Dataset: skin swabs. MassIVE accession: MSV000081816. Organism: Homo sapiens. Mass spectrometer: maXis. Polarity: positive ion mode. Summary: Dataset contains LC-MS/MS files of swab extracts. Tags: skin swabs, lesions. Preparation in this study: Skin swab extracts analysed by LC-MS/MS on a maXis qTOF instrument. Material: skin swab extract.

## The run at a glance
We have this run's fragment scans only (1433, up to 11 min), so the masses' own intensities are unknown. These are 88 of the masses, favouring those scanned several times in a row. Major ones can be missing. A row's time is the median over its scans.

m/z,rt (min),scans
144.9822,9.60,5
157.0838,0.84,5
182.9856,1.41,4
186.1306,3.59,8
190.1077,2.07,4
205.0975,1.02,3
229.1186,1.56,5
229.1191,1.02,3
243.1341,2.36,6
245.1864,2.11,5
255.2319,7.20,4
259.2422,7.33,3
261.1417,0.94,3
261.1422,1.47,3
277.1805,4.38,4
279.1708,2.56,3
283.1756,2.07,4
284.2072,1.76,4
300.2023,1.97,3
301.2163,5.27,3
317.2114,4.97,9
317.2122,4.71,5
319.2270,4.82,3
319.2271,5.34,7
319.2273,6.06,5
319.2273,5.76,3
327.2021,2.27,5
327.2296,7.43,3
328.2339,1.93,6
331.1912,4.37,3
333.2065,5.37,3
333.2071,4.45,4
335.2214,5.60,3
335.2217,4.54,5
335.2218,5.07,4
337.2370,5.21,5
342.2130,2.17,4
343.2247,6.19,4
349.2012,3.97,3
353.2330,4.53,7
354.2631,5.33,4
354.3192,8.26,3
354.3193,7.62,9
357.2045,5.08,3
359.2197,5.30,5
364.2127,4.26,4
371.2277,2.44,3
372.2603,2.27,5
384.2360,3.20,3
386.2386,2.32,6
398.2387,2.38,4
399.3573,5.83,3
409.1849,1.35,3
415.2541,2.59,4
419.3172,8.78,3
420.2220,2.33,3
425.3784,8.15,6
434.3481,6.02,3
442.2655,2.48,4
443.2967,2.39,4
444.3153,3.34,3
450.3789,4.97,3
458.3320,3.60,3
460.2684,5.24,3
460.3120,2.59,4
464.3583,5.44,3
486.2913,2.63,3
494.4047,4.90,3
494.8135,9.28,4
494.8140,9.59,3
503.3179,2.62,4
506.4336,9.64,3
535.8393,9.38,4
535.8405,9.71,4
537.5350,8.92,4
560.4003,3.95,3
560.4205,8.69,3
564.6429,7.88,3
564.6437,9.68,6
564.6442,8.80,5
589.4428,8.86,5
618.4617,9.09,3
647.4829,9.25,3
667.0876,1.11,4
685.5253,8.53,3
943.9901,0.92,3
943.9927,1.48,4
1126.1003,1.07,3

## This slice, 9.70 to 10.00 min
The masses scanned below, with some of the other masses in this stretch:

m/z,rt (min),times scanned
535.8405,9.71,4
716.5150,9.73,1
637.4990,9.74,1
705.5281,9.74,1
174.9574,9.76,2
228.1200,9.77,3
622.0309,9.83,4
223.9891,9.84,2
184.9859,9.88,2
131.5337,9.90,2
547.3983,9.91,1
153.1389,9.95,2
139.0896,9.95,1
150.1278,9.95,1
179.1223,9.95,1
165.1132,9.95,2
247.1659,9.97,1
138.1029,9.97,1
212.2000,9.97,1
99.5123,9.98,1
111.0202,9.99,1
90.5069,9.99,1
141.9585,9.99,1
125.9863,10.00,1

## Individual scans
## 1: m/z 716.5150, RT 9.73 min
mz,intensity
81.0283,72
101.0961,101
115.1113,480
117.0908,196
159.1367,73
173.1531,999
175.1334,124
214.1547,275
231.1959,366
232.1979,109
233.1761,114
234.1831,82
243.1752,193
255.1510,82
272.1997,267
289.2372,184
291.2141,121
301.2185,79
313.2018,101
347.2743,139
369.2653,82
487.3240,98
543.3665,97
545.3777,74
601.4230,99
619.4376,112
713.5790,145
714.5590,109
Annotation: Tentative composition C35H74NO13+. The call may need more than this one scan. Confidence 0.58.
Annotated peaks: 101.0961 C6H13O+ | 115.1113 C7H15O+ | 117.0908 C6H13O2+ | 159.1367 C9H19O2+ | 173.1531 C10H21O2+ | 175.1334 C9H19O3+ | 231.1959 C13H27O3+ | 233.1761 C12H25O4+ | 234.1831 C15H24NO+ | 243.1752 C17H23O+ | 272.1997 C18H26NO+ | 289.2372 C16H33O4+ | 291.2141 C15H31O5+ | 301.2185 C20H29O2+ | 313.2018 C17H29O5+ | 347.2743 C26H35+ | 369.2653 C21H37O5+ | 619.4376 C33H63O10+

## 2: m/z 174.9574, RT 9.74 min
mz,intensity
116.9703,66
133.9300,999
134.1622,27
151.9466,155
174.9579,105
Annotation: Likely inorganic or metal-containing ion. A better scan would help confirm this. Confidence 0.78.

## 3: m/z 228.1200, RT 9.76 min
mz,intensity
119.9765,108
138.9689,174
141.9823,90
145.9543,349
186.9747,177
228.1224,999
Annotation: The ion is C9H19NNaO4+. Another ion of the same compound would help confirm this.

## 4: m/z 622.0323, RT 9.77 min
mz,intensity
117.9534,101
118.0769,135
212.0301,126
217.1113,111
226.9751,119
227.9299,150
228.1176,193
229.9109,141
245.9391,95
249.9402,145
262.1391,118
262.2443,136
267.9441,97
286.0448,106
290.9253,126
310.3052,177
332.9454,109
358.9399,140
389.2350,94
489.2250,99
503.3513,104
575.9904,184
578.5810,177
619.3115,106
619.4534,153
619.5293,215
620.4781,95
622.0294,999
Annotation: Losses from the precursor: C2H6O to 575.9904.

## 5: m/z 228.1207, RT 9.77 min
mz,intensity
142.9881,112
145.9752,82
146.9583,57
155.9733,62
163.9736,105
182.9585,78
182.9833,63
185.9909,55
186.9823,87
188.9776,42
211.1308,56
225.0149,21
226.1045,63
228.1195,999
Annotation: The ion is C9H19NNaO4+. Another ion of the same compound would help confirm this.

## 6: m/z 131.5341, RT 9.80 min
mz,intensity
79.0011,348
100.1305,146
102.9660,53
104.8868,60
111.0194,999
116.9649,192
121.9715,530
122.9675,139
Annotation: Likely inorganic or metal-containing ion. A better scan would help confirm this. Confidence 0.70.

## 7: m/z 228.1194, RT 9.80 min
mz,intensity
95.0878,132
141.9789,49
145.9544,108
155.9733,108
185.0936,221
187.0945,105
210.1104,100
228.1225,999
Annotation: The ion is C9H19NNaO4+. Another ion of the same compound would help confirm this.

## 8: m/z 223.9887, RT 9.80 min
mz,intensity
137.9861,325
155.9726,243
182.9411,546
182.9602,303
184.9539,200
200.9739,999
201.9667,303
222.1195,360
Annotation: Likely inorganic or metal-containing ion. A better scan would help confirm this. Confidence 0.78.

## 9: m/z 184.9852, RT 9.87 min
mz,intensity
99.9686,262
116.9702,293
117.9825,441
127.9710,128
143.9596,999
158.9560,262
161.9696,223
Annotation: Likely inorganic or metal-containing ion. Confidence 0.80.

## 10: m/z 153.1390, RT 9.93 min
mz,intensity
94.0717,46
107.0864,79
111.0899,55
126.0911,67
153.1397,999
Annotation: Tentative composition C9H17N2+. Confidence 0.77.
Annotated peaks: 107.0864 C8H11+ | 111.0899 C6H11N2+ | 153.1397 precursor

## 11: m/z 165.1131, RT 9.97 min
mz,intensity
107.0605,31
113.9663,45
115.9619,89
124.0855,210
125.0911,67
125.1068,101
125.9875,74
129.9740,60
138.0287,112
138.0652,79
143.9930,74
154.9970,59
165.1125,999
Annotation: Tentative composition C8H13N4+. A better scan would help confirm this.

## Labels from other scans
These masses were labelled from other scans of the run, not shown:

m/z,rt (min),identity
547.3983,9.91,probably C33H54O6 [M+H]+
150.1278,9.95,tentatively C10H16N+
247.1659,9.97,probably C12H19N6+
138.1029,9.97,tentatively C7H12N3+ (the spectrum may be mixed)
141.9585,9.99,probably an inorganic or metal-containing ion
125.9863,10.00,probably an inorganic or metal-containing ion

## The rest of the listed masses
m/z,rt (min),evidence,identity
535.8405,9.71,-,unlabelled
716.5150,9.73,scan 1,tentatively C35H74NO13+
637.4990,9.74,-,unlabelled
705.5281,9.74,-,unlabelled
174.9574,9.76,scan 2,probably an inorganic or metal-containing ion
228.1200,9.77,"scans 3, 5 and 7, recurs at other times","probably C9H19NNaO4+ (perhaps background, or a peak's tail)"
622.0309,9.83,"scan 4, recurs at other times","unlabelled (perhaps background, or a peak's tail)"
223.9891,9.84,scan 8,probably an inorganic or metal-containing ion
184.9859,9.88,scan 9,probably an inorganic or metal-containing ion
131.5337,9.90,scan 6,probably an inorganic or metal-containing ion
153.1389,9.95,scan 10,tentatively C9H17N2+
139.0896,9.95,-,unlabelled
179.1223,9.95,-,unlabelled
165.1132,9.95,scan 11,tentatively C8H13N4+
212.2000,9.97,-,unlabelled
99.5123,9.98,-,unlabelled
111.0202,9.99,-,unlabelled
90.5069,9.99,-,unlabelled